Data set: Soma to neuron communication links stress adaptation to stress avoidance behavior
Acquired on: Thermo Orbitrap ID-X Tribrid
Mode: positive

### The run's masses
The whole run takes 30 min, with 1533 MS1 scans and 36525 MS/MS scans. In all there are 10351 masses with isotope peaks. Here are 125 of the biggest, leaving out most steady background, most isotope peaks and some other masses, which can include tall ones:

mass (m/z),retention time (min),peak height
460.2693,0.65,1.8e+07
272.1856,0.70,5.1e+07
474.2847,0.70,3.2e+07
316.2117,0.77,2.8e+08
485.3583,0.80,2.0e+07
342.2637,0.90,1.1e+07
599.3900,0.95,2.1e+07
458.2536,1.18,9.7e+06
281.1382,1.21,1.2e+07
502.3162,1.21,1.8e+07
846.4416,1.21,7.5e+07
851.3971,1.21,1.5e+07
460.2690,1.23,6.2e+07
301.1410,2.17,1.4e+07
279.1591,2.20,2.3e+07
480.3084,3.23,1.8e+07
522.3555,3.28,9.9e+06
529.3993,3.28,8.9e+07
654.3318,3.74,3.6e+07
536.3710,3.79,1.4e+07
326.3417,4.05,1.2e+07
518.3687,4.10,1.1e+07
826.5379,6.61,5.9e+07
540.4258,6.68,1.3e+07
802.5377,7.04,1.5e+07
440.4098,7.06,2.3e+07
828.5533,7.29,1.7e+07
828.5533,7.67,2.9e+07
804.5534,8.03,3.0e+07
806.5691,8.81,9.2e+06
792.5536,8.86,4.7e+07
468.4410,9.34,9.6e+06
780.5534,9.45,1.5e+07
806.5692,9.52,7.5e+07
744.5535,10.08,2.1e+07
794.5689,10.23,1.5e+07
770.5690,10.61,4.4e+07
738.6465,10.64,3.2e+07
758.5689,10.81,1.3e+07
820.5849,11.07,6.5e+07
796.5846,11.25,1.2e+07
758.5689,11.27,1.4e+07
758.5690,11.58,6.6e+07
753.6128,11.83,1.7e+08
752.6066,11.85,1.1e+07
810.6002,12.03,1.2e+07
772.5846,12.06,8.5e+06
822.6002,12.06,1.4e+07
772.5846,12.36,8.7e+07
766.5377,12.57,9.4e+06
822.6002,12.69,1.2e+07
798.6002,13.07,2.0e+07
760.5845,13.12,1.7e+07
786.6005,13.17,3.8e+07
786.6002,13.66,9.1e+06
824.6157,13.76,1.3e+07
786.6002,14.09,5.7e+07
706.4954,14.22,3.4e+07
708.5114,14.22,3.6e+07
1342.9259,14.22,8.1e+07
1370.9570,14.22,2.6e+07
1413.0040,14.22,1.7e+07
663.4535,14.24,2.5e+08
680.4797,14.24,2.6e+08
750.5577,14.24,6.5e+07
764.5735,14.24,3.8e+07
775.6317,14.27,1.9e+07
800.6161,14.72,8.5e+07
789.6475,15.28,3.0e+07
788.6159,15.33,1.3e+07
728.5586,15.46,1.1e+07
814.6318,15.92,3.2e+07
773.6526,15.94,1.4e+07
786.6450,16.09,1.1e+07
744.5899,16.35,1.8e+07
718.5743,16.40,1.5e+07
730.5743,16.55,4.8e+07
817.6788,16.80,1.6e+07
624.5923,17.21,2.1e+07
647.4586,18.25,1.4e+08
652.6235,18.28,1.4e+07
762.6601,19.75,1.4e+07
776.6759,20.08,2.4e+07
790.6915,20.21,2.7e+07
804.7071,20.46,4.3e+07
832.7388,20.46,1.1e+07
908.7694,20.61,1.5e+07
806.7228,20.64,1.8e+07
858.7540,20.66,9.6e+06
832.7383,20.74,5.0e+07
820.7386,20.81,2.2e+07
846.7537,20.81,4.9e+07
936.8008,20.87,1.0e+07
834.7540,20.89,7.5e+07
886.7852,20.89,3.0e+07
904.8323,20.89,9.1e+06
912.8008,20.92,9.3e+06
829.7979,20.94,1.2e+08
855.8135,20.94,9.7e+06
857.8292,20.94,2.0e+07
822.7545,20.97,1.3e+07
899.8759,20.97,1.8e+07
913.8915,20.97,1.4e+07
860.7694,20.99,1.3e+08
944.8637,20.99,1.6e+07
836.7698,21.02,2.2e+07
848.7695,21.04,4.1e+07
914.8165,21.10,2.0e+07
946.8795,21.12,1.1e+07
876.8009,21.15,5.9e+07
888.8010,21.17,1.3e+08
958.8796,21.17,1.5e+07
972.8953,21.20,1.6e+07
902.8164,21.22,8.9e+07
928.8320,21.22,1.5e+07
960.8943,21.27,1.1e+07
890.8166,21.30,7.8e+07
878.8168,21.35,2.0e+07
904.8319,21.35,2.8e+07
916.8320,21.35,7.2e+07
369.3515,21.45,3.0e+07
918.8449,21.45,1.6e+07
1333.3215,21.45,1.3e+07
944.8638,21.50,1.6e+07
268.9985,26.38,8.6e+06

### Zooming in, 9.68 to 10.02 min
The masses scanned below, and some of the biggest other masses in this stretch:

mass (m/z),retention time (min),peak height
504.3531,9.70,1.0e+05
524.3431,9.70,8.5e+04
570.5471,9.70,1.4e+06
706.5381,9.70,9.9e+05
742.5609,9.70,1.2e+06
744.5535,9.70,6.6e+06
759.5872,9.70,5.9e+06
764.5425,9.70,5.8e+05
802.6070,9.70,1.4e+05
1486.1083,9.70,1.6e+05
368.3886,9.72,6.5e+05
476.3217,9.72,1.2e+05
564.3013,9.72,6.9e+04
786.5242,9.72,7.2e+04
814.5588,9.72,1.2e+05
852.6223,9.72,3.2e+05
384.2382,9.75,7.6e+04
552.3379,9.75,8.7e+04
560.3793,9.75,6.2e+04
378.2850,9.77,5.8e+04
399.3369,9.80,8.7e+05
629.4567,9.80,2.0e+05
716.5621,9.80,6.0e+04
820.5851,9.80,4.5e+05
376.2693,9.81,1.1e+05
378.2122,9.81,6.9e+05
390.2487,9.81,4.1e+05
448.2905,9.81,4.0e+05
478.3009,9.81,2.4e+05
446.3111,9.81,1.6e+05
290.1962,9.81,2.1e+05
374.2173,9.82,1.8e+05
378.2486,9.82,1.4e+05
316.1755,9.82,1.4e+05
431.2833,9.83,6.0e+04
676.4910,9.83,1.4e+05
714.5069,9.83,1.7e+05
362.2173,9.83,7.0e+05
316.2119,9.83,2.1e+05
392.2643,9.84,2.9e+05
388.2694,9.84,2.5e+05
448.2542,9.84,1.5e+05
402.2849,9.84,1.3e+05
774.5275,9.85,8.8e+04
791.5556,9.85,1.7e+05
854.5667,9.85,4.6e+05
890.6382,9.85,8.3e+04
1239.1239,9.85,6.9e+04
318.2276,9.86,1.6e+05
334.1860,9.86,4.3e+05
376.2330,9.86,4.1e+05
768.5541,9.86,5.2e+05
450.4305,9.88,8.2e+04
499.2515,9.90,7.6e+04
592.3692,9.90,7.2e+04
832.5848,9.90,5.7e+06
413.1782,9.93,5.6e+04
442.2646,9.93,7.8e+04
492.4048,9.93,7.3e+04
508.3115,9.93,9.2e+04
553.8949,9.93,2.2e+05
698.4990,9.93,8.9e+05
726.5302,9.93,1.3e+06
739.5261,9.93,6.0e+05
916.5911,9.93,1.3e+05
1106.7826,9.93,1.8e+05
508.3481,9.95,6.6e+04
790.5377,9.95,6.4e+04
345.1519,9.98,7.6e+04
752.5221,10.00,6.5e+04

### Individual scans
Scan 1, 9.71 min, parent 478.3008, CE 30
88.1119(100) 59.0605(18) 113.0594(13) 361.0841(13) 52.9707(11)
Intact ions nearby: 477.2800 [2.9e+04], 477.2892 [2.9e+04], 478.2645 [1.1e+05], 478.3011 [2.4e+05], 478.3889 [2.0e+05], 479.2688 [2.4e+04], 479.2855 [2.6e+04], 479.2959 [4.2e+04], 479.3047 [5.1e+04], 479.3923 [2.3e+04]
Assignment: Small ions: 113.0594 C6H9O2+, 88.1119 C5H14N+, 59.0605 C2H7N2+. The spectrum may be mixed.

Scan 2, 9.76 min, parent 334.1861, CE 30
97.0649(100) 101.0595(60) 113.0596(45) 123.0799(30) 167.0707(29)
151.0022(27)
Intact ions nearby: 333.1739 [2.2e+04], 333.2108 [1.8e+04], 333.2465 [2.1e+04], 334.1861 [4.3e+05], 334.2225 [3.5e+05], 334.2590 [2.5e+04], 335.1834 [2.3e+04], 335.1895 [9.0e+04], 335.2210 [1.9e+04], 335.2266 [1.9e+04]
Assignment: Composition C15H28NO7+; not identified further. This scan alone may not settle the call.
Peak formulas, by exact mass: 97.0649 = C6H9O+; 101.0595 = C5H9O2+; 113.0596 = C6H9O2+; 123.0799 = C8H11O+; 167.0707 = C9H11O3+

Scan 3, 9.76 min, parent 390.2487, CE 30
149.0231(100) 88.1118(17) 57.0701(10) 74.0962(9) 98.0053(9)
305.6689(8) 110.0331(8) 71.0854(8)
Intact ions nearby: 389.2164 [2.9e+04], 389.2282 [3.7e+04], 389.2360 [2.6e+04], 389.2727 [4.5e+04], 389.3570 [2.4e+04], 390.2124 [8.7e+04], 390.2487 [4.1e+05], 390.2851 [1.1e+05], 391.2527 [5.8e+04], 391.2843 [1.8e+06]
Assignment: Small ions: 88.1118 C5H14N+, 74.0962 C4H12N+, 71.0854 C5H11+, 57.0701 C4H9+.

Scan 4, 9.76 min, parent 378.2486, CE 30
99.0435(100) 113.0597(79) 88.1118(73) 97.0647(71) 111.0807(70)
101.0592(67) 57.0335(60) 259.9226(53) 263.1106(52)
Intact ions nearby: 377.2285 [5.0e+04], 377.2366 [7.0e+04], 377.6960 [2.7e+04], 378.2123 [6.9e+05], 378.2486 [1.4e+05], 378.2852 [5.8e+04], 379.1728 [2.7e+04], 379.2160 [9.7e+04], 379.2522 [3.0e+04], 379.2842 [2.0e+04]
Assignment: Ion formula probably C18H36NO7+. The spectrum may be mixed.
Peak formulas, by exact mass: 57.0335 = C3H5O+; 88.1118 = C5H14N+; 97.0647 = C6H9O+; 99.0435 = C5H7O2+; 101.0592 = C5H9O2+; 111.0807 = C7H11O+; 113.0597 = C6H9O2+

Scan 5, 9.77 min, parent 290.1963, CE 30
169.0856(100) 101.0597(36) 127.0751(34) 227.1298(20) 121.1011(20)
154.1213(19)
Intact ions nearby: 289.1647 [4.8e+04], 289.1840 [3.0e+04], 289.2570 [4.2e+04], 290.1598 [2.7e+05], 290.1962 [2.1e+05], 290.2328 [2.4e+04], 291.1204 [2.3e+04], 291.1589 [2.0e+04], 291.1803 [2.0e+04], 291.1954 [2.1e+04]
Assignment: Ion formula probably C14H28NO5+. The spectrum may be mixed.

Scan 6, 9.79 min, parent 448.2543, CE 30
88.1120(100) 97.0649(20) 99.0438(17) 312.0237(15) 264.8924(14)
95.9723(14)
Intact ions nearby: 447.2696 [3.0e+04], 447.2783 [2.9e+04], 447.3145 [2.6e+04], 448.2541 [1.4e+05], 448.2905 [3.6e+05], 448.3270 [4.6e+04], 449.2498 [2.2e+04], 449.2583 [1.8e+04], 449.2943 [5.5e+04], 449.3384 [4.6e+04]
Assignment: Small ions: 99.0438 C5H7O2+, 97.0649 C6H9O+, 88.1120 C5H14N+. The spectrum may be mixed.

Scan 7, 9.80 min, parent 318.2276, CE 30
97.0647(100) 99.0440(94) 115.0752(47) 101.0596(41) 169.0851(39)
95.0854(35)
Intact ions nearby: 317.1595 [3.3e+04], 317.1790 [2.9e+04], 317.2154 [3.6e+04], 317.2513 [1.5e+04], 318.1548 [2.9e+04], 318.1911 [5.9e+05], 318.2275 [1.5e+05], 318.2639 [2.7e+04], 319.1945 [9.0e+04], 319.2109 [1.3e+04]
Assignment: Ion formula probably C16H32NO5+. The spectrum may be mixed.
Peak formulas, by exact mass: 95.0854 = C7H11+; 97.0647 = C6H9O+; 99.0440 = C5H7O2+; 101.0596 = C5H9O2+; 115.0752 = C6H11O2+; 169.0851 = C9H13O3+

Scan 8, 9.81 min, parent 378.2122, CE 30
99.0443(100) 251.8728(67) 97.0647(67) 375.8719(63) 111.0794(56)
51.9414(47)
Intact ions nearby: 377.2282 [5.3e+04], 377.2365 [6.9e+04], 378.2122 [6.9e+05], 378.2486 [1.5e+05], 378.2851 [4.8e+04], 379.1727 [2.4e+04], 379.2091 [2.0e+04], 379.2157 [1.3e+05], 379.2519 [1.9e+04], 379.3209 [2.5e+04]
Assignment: Ion C17H32NO8+, likely [M+NH4]+ of C17H28O8; structure open. This scan alone may not settle the call.
Peak formulas, by exact mass: 97.0647 = C6H9O+; 99.0443 = C5H7O2+; 111.0794 = C7H11O+
Structure candidates for C17H28O8 [M+NH4]+, most likely first: C(OCC(COCC1CO1)(COCC1CO1)COCC1CO1)C1CO1: 0.34; CCC(=O)OCC(COC(=O)CC)(COC(=O)CC)COC(=O)CC: 0.05; not listed: 0.61

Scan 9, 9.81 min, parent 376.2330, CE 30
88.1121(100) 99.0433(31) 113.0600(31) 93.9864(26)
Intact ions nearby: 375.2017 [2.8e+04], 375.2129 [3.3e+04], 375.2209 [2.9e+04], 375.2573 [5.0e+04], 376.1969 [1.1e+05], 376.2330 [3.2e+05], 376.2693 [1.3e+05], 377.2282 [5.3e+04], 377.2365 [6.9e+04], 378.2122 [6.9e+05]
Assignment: Ion formula probably C18H34NO7+. This scan alone may not settle the call.
Peak formulas, by exact mass: 88.1121 = C5H14N+; 99.0433 = C5H7O2+; 113.0600 = C6H9O2+

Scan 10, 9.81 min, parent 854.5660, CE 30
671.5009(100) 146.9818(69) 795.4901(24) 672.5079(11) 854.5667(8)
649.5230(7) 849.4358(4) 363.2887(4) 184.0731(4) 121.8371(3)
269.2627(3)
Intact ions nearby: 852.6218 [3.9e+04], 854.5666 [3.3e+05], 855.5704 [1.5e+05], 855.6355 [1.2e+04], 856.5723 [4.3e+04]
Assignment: Ion C48H82NNaO8P+, likely [M+Na]+ of C48H82NO8P; structure open. Likely class: Glycerophospholipids.
Peak formulas, by exact mass: 146.9818 = C2H5NaO4P+; 363.2887 = C23H39O3+; 672.5079 = C39H72NNaO4P+; 795.4901 = C45H73NaO8P+ loss of C3H9N; 854.5667 = C48H82NNaO8P+ precursor

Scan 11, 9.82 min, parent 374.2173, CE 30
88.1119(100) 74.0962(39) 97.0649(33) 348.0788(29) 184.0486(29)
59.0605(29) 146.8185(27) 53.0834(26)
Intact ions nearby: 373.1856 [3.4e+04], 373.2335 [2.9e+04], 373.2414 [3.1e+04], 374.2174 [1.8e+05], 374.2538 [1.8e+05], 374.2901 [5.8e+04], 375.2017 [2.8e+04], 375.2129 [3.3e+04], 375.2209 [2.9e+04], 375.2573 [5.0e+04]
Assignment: Ion formula probably C18H32NO7+. This scan alone may not settle the call. The spectrum may be mixed.
Peak formulas, by exact mass: 74.0962 = C4H12N+; 88.1119 = C5H14N+; 97.0649 = C6H9O+

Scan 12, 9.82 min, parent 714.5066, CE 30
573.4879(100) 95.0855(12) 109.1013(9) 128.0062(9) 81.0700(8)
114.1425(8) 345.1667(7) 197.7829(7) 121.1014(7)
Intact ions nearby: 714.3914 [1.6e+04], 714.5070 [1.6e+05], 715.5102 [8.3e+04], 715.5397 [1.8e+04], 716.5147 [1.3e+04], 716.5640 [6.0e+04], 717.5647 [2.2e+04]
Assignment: Lipid: PE 34:3 (C39H72NO8P, [M+H]+).
Peak formulas, by exact mass: 81.0700 = C6H9+; 95.0855 = C7H11+; 109.1013 = C8H13+; 121.1014 = C9H13+; 345.1667 = C13H30O8P+; 573.4879 = C37H65O4+

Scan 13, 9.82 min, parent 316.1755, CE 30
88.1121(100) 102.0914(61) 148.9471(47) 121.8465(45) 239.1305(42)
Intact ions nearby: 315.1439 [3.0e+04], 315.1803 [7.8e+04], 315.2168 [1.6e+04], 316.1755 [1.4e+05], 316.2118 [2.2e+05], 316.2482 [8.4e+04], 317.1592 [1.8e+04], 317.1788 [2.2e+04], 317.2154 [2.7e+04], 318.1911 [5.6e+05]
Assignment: Ion formula probably C15H26NO6+. This scan alone may not settle the call. The spectrum may be mixed.
Peak formulas, by exact mass: 88.1121 = C5H14N+; 102.0914 = C5H12NO+

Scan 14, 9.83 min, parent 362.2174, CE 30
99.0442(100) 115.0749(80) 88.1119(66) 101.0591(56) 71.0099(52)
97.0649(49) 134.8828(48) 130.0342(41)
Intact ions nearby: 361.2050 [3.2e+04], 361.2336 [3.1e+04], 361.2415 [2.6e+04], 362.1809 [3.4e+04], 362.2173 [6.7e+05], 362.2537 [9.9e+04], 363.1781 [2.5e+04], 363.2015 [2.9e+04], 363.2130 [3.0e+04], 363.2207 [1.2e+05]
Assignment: Ion formula probably C17H32NO7+. This scan alone may not settle the call.
Peak formulas, by exact mass: 88.1119 = C5H14N+; 97.0649 = C6H9O+; 99.0442 = C5H7O2+; 101.0591 = C5H9O2+; 115.0749 = C6H11O2+

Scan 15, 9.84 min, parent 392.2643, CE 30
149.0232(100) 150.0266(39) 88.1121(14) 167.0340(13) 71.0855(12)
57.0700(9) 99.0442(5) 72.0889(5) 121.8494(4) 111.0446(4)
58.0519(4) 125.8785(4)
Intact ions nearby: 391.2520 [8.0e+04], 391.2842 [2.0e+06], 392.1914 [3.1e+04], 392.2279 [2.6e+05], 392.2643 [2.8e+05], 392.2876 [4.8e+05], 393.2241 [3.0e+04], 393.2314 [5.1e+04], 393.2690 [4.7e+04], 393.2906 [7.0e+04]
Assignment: Ion formula probably C19H38NO7+. This ion alone may not settle the call. The spectrum may be mixed.
Peak formulas, by exact mass: 57.0700 = C4H9+; 71.0855 = C5H11+; 88.1121 = C5H14N+; 99.0442 = C5H7O2+; 111.0446 = C6H7O2+; 149.0232 = C8H5O3+; 167.0340 = C8H7O4+

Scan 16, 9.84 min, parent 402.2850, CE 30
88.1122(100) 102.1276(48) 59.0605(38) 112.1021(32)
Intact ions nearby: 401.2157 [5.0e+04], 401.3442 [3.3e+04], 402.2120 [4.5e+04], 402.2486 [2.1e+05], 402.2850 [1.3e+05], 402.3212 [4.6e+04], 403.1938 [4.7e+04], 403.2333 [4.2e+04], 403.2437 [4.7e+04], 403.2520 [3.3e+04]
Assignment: Ion formula probably C21H40NO6+. This scan alone may not settle the call. The spectrum may be mixed.
Peak formulas, by exact mass: 88.1122 = C5H14N+; 102.1276 = C6H16N+

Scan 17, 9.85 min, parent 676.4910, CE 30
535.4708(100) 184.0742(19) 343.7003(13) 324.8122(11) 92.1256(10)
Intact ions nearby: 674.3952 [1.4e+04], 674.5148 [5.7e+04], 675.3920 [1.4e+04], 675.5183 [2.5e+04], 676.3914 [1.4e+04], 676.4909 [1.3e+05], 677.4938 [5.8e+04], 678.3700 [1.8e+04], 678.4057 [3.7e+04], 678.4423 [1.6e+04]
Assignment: Composition C36H71NO8P+; not identified further. Likely class: Glycerophospholipids.
Peak formulas, by exact mass: 535.4708 = C34H63O4+

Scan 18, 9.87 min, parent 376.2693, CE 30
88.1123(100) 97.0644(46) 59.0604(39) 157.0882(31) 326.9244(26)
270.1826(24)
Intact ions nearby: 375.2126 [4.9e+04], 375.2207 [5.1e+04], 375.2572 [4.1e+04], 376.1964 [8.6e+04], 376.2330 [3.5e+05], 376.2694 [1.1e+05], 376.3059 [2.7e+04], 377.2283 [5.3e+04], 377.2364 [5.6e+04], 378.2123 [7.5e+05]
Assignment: Ion formula probably C19H38NO6+. This scan alone may not settle the call. The spectrum may be mixed.
Peak formulas, by exact mass: 88.1123 = C5H14N+; 97.0644 = C6H9O+; 157.0882 = C11H11N+•

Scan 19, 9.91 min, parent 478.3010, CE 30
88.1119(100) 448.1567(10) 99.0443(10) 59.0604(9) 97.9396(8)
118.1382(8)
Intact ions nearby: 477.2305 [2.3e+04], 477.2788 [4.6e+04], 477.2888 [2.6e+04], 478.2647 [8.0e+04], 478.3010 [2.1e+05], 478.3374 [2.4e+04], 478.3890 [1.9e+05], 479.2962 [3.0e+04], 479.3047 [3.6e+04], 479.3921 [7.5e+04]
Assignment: Small ions: 99.0443 C5H7O2+, 88.1119 C5H14N+, 59.0604 C2H7N2+. The spectrum may be mixed.

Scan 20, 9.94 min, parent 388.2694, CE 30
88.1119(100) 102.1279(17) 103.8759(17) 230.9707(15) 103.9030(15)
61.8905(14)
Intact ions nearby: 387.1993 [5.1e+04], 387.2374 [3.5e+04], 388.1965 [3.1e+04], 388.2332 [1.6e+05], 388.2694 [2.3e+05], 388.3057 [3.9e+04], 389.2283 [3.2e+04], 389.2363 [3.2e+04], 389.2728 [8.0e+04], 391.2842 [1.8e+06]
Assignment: Ion formula probably C20H38NO6+. The spectrum may be mixed.
Peak formulas, by exact mass: 88.1119 = C5H14N+; 102.1279 = C6H16N+
Structure candidates for C20H34O6 [M+NH4]+, most likely first: TXB2, CCCCCC(O)C=CC1OC(O)CC(O)C1CC=CCCCC(=O)O: 0.10; not listed: 0.90

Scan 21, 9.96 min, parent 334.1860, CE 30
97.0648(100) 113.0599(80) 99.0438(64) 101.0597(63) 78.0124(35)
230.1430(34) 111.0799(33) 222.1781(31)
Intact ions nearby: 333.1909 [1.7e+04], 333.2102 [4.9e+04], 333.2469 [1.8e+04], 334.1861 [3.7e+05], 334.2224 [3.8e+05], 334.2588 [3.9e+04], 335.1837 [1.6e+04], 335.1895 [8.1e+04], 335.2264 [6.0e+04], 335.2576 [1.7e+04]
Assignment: Composition C15H28NO7+; not identified further. This scan alone may not settle the call. The spectrum may be mixed.
Peak formulas, by exact mass: 97.0648 = C6H9O+; 99.0438 = C5H7O2+; 101.0597 = C5H9O2+; 111.0799 = C7H11O+; 113.0599 = C6H9O2+

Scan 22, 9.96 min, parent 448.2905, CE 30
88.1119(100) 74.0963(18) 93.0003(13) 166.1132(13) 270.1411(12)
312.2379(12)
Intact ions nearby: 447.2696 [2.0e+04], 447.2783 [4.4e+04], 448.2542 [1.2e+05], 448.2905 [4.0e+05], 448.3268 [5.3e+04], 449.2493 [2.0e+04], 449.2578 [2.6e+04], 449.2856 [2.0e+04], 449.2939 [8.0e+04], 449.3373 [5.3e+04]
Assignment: Small ions: 88.1119 C5H14N+, 74.0963 C4H12N+.

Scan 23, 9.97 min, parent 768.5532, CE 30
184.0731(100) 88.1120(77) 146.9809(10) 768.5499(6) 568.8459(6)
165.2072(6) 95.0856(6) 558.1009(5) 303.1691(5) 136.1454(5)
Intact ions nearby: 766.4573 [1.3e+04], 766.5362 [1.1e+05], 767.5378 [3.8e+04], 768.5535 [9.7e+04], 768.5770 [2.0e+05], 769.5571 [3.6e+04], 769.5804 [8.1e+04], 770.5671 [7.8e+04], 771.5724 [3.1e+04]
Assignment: Ion C43H79NO8P+, likely [M+H]+ of C43H78NO8P; structure open. Likely class: Glycerophospholipids. The spectrum may be mixed.
Peak formulas, by exact mass: 88.1120 = C5H14N+; 95.0856 = C7H11+; 184.0731 = C5H15NO4P+; 768.5499 = C43H79NO8P+ precursor

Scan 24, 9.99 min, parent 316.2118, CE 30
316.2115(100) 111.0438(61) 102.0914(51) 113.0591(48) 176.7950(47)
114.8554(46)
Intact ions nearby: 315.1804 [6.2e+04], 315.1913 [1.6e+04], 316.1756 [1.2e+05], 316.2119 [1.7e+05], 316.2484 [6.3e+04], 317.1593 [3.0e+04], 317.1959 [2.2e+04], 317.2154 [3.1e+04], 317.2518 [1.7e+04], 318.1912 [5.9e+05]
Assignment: Ion formula probably C16H30NO5+. The spectrum may be mixed.
Peak formulas, by exact mass: 102.0914 = C5H12NO+; 111.0438 = C6H7O2+; 113.0591 = C6H9O2+; 316.2115 = C16H30NO5+ precursor

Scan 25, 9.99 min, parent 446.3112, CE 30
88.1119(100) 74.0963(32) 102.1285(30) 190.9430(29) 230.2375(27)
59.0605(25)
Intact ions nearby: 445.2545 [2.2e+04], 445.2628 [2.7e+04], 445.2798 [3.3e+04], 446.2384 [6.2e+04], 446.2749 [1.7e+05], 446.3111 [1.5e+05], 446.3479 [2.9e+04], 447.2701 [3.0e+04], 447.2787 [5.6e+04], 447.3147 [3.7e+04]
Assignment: Small ions: 88.1119 C5H14N+, 74.0963 C4H12N+, 59.0605 C2H7N2+. The spectrum may be mixed.

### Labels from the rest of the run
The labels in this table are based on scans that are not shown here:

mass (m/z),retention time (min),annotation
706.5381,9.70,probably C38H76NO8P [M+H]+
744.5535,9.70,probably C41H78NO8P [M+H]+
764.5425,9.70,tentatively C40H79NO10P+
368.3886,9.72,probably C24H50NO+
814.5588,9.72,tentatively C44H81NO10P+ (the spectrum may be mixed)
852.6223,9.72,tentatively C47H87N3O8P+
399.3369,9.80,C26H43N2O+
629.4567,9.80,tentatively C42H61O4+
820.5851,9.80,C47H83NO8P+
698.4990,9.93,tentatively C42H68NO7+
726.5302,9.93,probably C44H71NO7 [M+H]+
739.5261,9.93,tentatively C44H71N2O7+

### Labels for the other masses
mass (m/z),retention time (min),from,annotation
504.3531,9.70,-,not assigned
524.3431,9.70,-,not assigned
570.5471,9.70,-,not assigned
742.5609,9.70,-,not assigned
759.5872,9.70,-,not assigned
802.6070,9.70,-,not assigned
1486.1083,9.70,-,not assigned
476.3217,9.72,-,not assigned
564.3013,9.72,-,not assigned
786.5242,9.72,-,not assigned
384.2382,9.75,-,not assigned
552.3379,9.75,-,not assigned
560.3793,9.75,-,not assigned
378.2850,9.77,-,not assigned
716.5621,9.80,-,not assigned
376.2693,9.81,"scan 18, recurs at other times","tentatively C19H38NO6+ (the spectrum may be mixed) (perhaps background, or a peak's tail)"
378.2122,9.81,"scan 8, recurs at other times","probably C17H28O8 [M+NH4]+ (perhaps background, or a peak's tail)"
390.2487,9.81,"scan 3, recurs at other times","not assigned (perhaps background, or a peak's tail)"
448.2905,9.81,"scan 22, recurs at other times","not assigned (perhaps background, or a peak's tail)"
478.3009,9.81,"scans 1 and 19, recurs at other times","not assigned (perhaps background, or a peak's tail)"
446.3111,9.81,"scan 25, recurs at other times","not assigned (perhaps background, or a peak's tail)"
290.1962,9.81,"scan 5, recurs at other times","tentatively C14H28NO5+ (the spectrum may be mixed) (perhaps background, or a peak's tail)"
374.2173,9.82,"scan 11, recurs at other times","tentatively C18H32NO7+ (the spectrum may be mixed) (perhaps background, or a peak's tail)"
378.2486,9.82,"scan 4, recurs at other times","tentatively C18H36NO7+ (the spectrum may be mixed) (perhaps background, or a peak's tail)"
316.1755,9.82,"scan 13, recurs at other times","tentatively C15H26NO6+ (the spectrum may be mixed) (perhaps background, or a peak's tail)"
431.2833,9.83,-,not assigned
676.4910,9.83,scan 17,C36H71NO8P+
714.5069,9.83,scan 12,"PE 34:3, C39H72NO8P [M+H]+"
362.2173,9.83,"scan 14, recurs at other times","tentatively C17H32NO7+ (perhaps background, or a peak's tail)"
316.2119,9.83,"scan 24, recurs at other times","tentatively C16H30NO5+ (the spectrum may be mixed) (perhaps background, or a peak's tail)"
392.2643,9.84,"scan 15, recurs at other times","tentatively C19H38NO7+ (the spectrum may be mixed) (perhaps background, or a peak's tail)"
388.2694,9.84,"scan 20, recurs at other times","tentatively C20H38NO6+ (the spectrum may be mixed) (perhaps background, or a peak's tail)"
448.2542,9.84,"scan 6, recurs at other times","not assigned (perhaps background, or a peak's tail)"
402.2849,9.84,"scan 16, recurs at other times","tentatively C21H40NO6+ (the spectrum may be mixed) (perhaps background, or a peak's tail)"
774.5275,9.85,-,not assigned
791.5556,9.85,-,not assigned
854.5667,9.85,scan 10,probably C48H82NO8P [M+Na]+
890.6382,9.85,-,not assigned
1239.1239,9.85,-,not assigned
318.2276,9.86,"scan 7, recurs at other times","tentatively C16H32NO5+ (the spectrum may be mixed) (perhaps background, or a peak's tail)"
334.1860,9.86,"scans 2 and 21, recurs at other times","probably C15H28NO7+ (perhaps background, or a peak's tail)"
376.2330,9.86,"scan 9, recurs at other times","tentatively C18H34NO7+ (perhaps background, or a peak's tail)"
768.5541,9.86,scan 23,probably C43H78NO8P [M+H]+ (the spectrum may be mixed)
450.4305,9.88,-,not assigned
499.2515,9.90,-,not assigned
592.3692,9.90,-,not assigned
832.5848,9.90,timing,probably [M+H]+ of the molecule that gives 854.5667 (C48H82NO8P)
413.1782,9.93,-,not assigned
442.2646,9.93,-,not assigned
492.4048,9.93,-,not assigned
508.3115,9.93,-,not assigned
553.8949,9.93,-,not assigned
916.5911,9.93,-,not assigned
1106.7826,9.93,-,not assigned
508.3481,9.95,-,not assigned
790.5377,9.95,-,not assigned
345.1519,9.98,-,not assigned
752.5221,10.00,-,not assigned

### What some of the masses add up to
- At 9.85 min, 2 masses probably come from one molecule, C48H82NO8P: 854.5667 [M+Na]+ and 832.5848 [M+H]+.